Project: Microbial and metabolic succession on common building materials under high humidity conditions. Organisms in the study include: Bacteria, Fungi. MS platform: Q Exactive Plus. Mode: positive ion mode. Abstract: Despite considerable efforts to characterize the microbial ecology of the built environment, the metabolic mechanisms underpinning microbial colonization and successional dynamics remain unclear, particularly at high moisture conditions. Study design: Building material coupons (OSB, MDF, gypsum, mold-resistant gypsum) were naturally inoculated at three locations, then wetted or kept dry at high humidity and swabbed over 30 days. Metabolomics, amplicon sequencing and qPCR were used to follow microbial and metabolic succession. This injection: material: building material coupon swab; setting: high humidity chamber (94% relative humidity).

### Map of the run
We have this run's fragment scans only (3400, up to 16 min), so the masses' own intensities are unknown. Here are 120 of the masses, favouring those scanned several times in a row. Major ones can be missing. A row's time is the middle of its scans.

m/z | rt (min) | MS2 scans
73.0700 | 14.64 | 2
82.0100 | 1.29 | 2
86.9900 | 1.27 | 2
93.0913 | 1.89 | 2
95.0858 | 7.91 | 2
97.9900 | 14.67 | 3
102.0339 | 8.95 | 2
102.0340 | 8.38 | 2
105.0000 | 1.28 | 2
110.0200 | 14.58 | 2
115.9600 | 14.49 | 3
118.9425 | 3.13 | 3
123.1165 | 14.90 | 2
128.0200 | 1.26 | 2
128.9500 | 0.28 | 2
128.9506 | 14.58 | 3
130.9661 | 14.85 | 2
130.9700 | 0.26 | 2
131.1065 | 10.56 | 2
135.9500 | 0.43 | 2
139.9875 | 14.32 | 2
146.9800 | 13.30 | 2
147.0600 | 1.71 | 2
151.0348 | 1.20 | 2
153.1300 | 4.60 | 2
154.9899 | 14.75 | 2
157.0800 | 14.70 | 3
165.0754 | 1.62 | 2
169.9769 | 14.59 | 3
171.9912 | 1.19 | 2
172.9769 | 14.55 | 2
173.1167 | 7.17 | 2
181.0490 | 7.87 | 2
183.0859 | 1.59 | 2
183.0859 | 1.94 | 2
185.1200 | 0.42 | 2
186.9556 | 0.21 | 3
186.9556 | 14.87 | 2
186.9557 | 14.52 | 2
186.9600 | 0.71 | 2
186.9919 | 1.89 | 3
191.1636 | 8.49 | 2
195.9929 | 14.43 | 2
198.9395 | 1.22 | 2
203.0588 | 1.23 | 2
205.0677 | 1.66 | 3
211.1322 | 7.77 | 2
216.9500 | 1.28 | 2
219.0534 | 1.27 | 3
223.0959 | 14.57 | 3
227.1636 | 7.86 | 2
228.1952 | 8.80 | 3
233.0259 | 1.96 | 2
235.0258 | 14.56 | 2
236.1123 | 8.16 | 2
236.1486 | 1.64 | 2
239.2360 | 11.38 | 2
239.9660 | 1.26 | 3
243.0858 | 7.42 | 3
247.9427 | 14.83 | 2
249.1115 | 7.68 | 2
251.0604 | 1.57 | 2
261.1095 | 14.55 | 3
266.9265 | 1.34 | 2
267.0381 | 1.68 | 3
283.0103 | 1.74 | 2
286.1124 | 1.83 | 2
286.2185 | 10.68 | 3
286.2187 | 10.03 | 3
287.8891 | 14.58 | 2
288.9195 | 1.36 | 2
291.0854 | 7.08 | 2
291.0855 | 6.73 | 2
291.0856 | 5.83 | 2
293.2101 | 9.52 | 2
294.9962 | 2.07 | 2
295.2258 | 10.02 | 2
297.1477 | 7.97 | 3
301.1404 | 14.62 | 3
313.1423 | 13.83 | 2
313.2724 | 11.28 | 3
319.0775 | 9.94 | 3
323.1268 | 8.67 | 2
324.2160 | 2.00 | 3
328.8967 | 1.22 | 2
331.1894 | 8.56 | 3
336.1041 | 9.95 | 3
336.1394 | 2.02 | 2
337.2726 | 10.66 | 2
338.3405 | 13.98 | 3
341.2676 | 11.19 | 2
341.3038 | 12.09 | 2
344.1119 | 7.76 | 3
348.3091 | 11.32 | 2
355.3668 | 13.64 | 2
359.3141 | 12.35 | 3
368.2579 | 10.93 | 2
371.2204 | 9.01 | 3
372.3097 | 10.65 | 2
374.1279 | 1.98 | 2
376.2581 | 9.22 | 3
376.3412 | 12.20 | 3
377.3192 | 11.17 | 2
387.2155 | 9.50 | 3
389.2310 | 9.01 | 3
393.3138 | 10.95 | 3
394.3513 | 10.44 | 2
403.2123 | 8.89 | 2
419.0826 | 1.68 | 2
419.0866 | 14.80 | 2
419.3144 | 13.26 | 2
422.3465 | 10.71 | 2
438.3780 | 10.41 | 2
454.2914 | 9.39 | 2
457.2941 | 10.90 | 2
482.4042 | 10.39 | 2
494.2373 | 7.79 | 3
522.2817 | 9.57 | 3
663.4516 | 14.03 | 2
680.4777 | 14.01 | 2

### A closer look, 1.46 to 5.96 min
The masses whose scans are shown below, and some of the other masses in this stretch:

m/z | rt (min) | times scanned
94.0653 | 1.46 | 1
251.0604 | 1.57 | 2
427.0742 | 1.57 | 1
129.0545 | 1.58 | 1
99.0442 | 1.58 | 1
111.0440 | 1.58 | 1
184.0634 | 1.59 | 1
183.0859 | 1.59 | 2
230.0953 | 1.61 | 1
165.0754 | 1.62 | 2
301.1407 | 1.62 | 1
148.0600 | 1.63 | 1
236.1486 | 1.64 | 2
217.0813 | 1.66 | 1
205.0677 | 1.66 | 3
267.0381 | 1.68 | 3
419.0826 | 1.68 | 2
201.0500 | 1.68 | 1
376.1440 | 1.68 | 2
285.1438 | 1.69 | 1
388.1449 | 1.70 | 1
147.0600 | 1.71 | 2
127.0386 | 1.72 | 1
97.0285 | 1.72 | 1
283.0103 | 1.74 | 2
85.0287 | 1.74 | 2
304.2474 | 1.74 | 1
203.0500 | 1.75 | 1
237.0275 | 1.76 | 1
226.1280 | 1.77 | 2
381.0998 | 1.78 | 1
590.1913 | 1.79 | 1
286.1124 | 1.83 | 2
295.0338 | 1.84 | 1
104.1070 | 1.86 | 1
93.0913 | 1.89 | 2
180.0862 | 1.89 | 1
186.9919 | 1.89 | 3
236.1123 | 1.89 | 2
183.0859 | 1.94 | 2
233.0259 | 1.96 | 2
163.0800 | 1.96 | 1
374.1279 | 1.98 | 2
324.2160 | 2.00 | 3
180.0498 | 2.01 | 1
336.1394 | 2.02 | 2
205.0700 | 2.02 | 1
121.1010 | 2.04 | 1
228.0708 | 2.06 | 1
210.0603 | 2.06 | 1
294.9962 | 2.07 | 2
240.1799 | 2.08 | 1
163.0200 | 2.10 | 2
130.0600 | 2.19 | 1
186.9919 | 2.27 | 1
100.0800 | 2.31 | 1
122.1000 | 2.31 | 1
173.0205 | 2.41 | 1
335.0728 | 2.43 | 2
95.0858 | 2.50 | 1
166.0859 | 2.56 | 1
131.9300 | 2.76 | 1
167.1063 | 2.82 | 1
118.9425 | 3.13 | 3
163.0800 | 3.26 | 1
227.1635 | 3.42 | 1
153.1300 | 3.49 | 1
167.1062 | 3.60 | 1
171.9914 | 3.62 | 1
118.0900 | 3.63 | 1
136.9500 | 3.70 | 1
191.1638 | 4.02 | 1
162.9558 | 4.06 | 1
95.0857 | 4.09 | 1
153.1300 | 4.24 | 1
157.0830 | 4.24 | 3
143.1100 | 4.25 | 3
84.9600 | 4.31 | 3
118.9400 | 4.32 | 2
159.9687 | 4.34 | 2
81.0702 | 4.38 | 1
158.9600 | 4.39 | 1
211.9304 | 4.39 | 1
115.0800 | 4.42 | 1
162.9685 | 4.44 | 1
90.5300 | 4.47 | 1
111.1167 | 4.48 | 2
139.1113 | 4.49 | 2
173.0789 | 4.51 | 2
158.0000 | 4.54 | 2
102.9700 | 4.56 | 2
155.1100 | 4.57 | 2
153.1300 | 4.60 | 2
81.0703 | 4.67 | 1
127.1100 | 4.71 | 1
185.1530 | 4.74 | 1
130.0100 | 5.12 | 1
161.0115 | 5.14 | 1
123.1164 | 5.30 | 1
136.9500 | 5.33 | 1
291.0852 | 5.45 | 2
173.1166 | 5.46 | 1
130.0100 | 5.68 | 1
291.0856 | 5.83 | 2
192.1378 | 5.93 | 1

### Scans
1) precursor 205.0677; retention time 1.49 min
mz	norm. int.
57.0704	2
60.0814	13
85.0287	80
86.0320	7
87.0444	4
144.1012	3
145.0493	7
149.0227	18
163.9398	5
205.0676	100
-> [M+Na]+ of C6H14O6: Mannitol, OCC(O)C(O)C(O)C(O)CO, or an isomer much like it. Estimated probability 0.92.
Peak formulas, by exact mass: 85.0287 C4H5O2+; 87.0444 C4H7O2+; 145.0493 C6H9O4+; 205.0676 C6H14NaO6+ (precursor)

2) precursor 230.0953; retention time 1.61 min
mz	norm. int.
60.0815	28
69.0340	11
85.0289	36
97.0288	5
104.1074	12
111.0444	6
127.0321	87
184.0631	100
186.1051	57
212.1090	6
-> Ion formula C9H16N3O2S+; adduct and structure open. Estimated probability 1.00.
Peak formulas, by exact mass: 60.0815 C3H10N+; 69.0340 C4H5O+; 85.0289 C4H5O2+; 97.0288 C5H5O2+; 104.1074 C5H14NO+; 111.0444 C6H7O2+; 127.0321 C5H7N2S+; 186.1051 C8H16N3S+

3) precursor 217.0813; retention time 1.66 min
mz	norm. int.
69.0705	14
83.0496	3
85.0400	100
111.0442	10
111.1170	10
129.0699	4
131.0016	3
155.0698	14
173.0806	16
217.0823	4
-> Ion C8H13N2O5+, likely [M+H]+ of C8H12N2O5; structure open. Estimated probability 0.98.
Chance of each structure for C8H12N2O5 [M+H]+: O=c1[nH]ccn1C1OC(CO)C(O)C1O: 0.14; OCC1OC(n2cnc(O)c2)C(O)C1O (in silico): 0.04; other: 0.82
Peak formulas, by exact mass: 69.0705 C5H9+; 85.0400 C3H5N2O+; 111.0442 C6H7O2+; 217.0823 C8H13N2O5+ (precursor)

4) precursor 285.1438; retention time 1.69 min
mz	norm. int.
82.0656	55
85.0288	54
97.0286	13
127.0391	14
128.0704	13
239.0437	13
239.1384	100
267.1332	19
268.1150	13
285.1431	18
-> Ion C13H21N2O5+, likely [M+H]+ of C13H20N2O5; structure open. Estimated probability 0.71.
Peak formulas, by exact mass: 82.0656 C5H8N+; 85.0288 C4H5O2+; 97.0286 C5H5O2+; 127.0391 C6H7O3+; 128.0704 C6H10NO2+; 239.1384 C12H19N2O3+; 267.1332 C13H19N2O4+; 285.1431 C13H21N2O5+ (precursor)

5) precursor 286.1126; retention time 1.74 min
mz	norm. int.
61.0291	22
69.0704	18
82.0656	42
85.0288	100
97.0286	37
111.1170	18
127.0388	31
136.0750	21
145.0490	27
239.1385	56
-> Ion formula C9H20NO9+; adduct and structure open. Estimated probability 0.99.
Peak formulas, by exact mass: 61.0291 C2H5O2+; 69.0704 C5H9+; 85.0288 C4H5O2+; 97.0286 C5H5O2+; 111.1170 C8H15+; 127.0388 C6H7O3+; 145.0490 C6H9O4+

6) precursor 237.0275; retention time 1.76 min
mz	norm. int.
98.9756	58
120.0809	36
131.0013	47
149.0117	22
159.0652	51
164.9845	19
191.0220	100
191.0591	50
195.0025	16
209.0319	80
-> Probably not a sample metabolite as such: calcium adduct ion, CaC7H12NO4Na+. Estimated probability 0.65.

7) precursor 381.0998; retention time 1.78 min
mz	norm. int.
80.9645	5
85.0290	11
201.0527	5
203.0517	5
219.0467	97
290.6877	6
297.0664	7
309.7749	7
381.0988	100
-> Tentatively Lactobionic acid, O=C(O)C(O)C(O)C(OC1OC(CO)C(O)C(O)C1O)C(O)CO or a related isomer (C12H22O12, [M+Na]+). Estimated probability 0.56.
Peak formulas, by exact mass: 85.0290 C4H5O2+; 203.0517 C6H12NaO6+; 219.0467 C6H12NaO7+; 381.0988 C12H22NaO12+ (precursor)

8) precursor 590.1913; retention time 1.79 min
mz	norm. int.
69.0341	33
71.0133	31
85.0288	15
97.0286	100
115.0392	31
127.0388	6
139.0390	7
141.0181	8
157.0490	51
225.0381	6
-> By mass alone: 139.0390 C7H7O3+, 115.0392 C5H7O3+, 97.0286 C5H5O2+, 85.0288 C4H5O2+, 71.0133 C3H3O2+, 69.0341 C4H5O+. Formula: undetermined. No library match.

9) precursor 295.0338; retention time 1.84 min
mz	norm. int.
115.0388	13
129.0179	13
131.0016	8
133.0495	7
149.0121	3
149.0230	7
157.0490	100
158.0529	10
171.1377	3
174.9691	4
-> By mass alone: 115.0388 C5H7O3+. Ranked ion formulas (unconfirmed): C7H11N4O7S+, score 0.09. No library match.

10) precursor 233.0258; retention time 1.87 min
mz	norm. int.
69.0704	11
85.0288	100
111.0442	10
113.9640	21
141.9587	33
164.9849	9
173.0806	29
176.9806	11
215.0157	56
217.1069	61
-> Ion C6H10NaO8+, likely [M+Na]+ of C6H10O8; structure open. Estimated probability 0.96.
Chance of each structure for C6H10O8 [M+Na]+: Mucic acid, O=C(O)C(O)C(O)C(O)C(O)C(=O)O: 0.41; 2,3,4,5,6-pentahydroxyoxane-2-carboxylic acid, O=C(O)C1(O)OC(O)C(O)C(O)C1O: 0.06; 3,3,4,5,6-pentahydroxyoxane-2-carboxylic acid, O=C(O)C1OC(O)C(O)C(O)C1(O)O: 0.05; O=C(O)C1(O)OC1(O)C(O)C(O)CO: 0.04; other: 0.44
Peak formulas, by exact mass: 85.0288 C4H5O2+; 215.0157 C6H8NaO7+

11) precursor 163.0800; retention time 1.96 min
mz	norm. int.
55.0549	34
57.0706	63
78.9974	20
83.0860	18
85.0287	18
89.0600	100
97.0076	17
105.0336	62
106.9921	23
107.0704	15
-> By mass alone: 89.0600 C4H9O2+, 83.0860 C6H11+, 57.0706 C4H9+, 55.0549 C4H7+. Formula: undetermined. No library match.

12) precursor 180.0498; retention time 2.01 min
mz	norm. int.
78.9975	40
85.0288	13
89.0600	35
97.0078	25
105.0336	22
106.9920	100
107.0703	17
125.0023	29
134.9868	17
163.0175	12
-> Formula: undetermined. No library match.

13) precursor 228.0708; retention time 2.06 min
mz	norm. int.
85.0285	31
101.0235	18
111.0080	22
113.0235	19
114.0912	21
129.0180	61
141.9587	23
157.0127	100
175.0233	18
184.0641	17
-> Ion C6H14NO8+, likely [M+NH4]+ of C6H10O8; structure open. Estimated probability 0.98.
Peak formulas, by exact mass: 85.0285 C4H5O2+; 101.0235 C4H5O3+; 111.0080 C5H3O3+; 113.0235 C5H5O3+; 129.0180 C5H5O4+; 157.0127 C6H5O5+; 175.0233 C6H7O6+

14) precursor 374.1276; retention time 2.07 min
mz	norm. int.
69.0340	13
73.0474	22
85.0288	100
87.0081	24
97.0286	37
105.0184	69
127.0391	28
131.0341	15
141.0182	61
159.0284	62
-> Ion C12H24NO12+, likely [M+NH4]+ of C12H20O12; structure open. Estimated probability 0.99.
Peak formulas, by exact mass: 69.0340 C4H5O+; 85.0288 C4H5O2+; 87.0081 C3H3O3+; 97.0286 C5H5O2+; 105.0184 C3H5O4+; 127.0391 C6H7O3+; 131.0341 C5H7O4+; 141.0182 C6H5O4+; 159.0284 C6H7O5+

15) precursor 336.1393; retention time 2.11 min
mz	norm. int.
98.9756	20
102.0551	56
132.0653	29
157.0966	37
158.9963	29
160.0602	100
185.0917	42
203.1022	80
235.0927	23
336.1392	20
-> Ion formula C12H22N3O8+; adduct and structure open. Estimated probability 1.00. Class: Carboxylic acids and derivatives.
Peak formulas, by exact mass: 102.0551 C4H8NO2+; 132.0653 C5H10NO3+; 157.0966 C7H13N2O2+; 160.0602 C6H10NO4+; 185.0917 C8H13N2O3+; 203.1022 C8H15N2O4+; 235.0927 C8H15N2O6+; 336.1392 C12H22N3O8+ (precursor)

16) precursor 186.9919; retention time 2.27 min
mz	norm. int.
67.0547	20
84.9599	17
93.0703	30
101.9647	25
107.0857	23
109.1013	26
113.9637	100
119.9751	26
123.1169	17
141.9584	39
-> Reads as inorganic or metal-containing ion. Estimated probability 0.80.

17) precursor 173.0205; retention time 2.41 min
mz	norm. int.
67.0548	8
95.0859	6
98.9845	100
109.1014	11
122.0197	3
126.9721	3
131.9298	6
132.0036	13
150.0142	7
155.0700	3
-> Ion C3H10O6P+, likely [M+H]+ of C3H9O6P; structure open. Estimated probability 0.95.
Chance of each structure for C3H9O6P [M+H]+: Glycerol 3-phosphate, O=P(O)(O)OCC(O)CO: 0.36; Glycerol 2-phosphate, O=P(O)(O)OC(CO)CO: 0.11; 1,2-dihydroxypropyl dihydrogen phosphate, CC(O)C(O)OP(=O)(O)O: 0.05; 1,1-dihydroxypropan-2-yl dihydrogen phosphate, CC(OP(=O)(O)O)C(O)O: 0.04; other: 0.44
Peak formulas, by exact mass: 98.9845 H4O4P+

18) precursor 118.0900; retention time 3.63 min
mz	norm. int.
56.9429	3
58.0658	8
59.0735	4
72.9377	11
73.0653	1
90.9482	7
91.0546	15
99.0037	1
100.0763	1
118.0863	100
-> Formula: undetermined. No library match.

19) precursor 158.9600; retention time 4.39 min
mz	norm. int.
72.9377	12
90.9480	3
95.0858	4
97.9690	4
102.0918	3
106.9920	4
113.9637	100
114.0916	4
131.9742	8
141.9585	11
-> Reads as inorganic or metal-containing ion. Estimated probability 0.80.

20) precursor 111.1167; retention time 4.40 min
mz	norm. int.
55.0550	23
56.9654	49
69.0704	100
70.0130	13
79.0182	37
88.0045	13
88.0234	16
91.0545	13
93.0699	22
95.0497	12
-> Best ion formula, uncertain: C8H15+. A better scan would help confirm this.

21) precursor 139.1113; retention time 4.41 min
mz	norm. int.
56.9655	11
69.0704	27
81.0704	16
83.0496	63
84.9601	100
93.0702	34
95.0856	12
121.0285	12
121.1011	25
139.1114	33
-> Ion formula C9H15O+; adduct and structure open. Estimated probability 1.00.
Chance of each structure for C9H14O [M+H]+: Trans,cis-2,6-Nonadienal, CCC=CCCC=CC=O: 0.14; 7-methyloct-6-en-1-yn-3-ol, C#CC(O)CCC=C(C)C: 0.05; CC(C)C1C=CC(=O)CC1: 0.05; other: 0.76
Peak formulas, by exact mass: 69.0704 C5H9+; 81.0704 C6H9+; 83.0496 C5H7O+; 93.0702 C7H9+; 95.0856 C7H11+; 121.1011 C9H13+; 139.1114 C9H15O+ (precursor)

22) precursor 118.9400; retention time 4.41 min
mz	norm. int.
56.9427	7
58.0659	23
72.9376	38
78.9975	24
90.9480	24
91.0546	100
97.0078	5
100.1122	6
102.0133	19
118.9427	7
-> Formula: undetermined. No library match.

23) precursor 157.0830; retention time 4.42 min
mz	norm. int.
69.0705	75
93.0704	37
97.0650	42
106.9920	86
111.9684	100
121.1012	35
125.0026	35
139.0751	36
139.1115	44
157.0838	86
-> Best ion formula, uncertain: C6H14NaO3+. Another ion of the same compound would help confirm this. Some main peaks are unassigned, so the spectrum may be mixed.

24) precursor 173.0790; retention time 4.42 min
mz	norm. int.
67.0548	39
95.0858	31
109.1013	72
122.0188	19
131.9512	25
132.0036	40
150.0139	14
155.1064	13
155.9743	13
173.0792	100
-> Best ion formula, uncertain: C6H14NaO4+. The call may need more than this one scan. Some main peaks are unassigned, so the spectrum may be mixed.

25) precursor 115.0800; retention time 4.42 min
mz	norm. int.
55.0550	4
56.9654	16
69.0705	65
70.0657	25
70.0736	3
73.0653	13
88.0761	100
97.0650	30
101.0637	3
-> Formula: undetermined. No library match.

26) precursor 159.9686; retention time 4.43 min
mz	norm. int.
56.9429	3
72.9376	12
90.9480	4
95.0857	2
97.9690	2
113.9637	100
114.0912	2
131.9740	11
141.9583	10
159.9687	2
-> Reads as inorganic or metal-containing ion. Estimated probability 0.80.

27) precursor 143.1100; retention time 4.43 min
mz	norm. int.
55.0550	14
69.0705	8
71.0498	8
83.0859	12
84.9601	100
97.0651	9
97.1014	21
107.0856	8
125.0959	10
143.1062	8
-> Formula: undetermined. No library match.

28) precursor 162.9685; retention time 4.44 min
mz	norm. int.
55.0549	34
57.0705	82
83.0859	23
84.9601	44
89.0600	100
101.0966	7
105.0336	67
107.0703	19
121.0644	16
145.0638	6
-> Formula: undetermined. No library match.

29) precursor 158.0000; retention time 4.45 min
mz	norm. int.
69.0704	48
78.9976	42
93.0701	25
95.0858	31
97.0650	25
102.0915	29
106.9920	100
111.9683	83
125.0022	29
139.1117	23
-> Formula: undetermined. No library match.

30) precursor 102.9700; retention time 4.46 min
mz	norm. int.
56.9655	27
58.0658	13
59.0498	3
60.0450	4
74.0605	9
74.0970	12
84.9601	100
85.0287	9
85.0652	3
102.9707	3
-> Reads as inorganic or metal-containing ion. A better scan would help confirm this. Estimated probability 0.78.

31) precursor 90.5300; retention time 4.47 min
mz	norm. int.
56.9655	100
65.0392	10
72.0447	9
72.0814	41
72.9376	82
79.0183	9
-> Formula: undetermined. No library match.

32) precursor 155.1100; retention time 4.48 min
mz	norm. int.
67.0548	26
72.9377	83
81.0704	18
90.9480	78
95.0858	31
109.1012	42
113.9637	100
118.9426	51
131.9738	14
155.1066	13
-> Formula: undetermined. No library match.

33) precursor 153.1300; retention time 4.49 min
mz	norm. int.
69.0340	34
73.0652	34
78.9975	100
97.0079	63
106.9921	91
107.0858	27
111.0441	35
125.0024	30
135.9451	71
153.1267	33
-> Formula: undetermined. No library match.

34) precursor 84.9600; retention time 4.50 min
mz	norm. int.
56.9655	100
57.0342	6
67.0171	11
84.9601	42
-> Reads as inorganic or metal-containing ion. A better scan would help confirm this. Estimated probability 0.77.

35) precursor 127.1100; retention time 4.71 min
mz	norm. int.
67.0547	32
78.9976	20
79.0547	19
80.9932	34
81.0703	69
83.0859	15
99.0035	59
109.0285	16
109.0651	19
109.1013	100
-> Ion C8H15O+, likely [M+H]+ of C8H14O; structure open. Estimated probability 0.76.
Peak formulas, by exact mass: 67.0547 C5H7+; 79.0547 C6H7+; 81.0703 C6H9+; 83.0859 C6H11+; 109.1013 C8H13+

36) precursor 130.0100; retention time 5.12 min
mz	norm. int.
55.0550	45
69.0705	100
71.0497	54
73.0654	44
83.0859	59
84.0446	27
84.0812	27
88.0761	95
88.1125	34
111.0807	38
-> Formula: undetermined. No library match.

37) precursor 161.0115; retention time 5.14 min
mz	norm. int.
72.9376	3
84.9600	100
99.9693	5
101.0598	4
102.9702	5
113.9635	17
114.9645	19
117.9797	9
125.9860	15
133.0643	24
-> Reads as inorganic or metal-containing ion. Estimated probability 0.80.

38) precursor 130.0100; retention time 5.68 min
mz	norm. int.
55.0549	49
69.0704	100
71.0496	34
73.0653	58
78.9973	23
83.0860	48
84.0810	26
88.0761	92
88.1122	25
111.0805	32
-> Formula: undetermined. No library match.

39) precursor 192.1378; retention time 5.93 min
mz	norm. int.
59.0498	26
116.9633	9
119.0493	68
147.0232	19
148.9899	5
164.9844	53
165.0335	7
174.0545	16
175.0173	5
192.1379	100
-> Ion formula C12H18NO+; adduct and structure open.

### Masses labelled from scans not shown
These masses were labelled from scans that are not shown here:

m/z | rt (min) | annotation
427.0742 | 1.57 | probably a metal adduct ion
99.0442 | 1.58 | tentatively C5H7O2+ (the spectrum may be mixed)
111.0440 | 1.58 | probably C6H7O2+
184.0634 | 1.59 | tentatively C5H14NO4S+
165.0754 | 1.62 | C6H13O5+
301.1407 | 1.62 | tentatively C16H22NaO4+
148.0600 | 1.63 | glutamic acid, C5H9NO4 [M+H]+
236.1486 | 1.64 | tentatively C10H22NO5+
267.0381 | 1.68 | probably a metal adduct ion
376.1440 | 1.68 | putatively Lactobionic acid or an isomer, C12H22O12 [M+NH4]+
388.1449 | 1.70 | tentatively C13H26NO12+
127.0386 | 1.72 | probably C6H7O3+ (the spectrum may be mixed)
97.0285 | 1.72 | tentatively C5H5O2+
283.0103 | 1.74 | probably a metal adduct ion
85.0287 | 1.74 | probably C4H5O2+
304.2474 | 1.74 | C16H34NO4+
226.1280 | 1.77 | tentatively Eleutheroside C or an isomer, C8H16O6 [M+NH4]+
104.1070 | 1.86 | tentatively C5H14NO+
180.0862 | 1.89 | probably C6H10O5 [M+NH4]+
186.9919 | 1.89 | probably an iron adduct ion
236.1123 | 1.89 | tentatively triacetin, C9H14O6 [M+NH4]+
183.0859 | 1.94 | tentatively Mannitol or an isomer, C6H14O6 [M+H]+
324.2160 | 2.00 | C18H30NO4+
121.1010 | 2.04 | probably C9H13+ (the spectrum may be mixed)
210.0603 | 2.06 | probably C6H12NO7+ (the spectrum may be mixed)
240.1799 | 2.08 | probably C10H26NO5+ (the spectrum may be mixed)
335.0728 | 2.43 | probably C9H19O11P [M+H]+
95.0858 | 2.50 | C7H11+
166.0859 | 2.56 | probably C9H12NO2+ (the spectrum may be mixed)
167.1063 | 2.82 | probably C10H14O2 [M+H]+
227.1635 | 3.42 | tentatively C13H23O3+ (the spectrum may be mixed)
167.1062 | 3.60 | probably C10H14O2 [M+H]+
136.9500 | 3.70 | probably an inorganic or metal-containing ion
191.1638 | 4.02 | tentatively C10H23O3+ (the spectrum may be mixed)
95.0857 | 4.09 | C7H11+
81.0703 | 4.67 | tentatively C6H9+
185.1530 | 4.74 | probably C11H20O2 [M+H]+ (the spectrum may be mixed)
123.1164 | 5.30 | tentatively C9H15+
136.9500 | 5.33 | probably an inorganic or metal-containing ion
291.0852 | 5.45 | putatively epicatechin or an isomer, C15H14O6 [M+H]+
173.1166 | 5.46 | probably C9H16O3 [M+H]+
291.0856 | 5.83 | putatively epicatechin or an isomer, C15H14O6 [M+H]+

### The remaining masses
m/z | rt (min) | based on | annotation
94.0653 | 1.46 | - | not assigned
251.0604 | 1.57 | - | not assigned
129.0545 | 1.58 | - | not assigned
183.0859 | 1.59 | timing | probably [M+H]+ of the molecule that gives 205.0677 (Mannitol or an isomer)
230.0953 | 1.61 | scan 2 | C9H16N3O2S+
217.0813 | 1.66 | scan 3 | probably C8H12N2O5 [M+H]+
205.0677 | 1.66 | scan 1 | Mannitol or an isomer, C6H14O6 [M+Na]+
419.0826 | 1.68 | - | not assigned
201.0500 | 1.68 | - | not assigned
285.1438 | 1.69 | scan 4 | probably C13H20N2O5 [M+H]+
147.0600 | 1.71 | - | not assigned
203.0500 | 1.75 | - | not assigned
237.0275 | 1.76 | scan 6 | probably a calcium adduct ion
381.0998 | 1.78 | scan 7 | tentatively Lactobionic acid or an isomer, C12H22O12 [M+Na]+
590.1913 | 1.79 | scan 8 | not assigned
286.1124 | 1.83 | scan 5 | C9H20NO9+
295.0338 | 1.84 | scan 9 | not assigned
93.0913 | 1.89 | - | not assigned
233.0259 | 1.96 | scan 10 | probably C6H10O8 [M+Na]+
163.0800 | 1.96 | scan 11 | not assigned
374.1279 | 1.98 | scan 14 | probably C12H20O12 [M+NH4]+
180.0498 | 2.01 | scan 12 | not assigned
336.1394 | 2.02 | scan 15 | C12H22N3O8+
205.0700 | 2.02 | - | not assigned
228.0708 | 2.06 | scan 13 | probably C6H10O8 [M+NH4]+
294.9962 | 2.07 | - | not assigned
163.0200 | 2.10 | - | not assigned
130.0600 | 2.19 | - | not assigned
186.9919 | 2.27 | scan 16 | probably an inorganic or metal-containing ion
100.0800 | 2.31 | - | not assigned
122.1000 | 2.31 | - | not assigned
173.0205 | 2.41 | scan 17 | probably C3H9O6P [M+H]+
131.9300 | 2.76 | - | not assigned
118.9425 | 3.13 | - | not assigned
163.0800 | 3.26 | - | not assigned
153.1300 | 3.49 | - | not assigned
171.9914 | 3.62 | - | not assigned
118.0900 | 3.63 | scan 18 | not assigned
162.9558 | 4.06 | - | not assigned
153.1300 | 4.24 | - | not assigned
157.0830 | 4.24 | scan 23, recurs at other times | tentatively C6H14NaO3+ (the spectrum may be mixed) (perhaps background, or a peak's tail)
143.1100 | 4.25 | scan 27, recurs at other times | not assigned (perhaps background, or a peak's tail)
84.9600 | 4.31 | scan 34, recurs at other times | probably an inorganic or metal-containing ion (perhaps background, or a peak's tail)
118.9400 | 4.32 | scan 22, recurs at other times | not assigned (perhaps background, or a peak's tail)
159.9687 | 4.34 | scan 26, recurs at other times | probably an inorganic or metal-containing ion (perhaps background, or a peak's tail)
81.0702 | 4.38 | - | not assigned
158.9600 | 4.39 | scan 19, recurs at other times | probably an inorganic or metal-containing ion (perhaps background, or a peak's tail)
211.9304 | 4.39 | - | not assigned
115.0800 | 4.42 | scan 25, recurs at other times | not assigned (perhaps background, or a peak's tail)
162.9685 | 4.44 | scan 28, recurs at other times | not assigned (perhaps background, or a peak's tail)
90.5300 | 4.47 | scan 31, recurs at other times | not assigned (perhaps background, or a peak's tail)
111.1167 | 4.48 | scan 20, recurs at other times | tentatively C8H15+ (perhaps background, or a peak's tail)
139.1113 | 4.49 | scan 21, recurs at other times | C9H15O+ (perhaps background, or a peak's tail)
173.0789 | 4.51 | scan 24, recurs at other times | tentatively C6H14NaO4+ (the spectrum may be mixed) (perhaps background, or a peak's tail)
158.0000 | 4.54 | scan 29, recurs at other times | not assigned (perhaps background, or a peak's tail)
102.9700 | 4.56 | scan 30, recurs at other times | probably an inorganic or metal-containing ion (perhaps background, or a peak's tail)
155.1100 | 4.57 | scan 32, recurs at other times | not assigned (perhaps background, or a peak's tail)
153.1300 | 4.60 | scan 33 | not assigned
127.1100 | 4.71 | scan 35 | probably C8H14O [M+H]+
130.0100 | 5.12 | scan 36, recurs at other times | not assigned (perhaps background, or a peak's tail)
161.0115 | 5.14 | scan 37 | probably an inorganic or metal-containing ion
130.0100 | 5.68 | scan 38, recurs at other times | not assigned (perhaps background, or a peak's tail)
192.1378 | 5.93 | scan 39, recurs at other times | probably C12H18NO+ (perhaps background, or a peak's tail)

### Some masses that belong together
- At 1.66 min, 2 masses probably come from one molecule, Mannitol or an isomer (C6H14O6): 205.0677 [M+Na]+ and 183.0859 [M+H]+.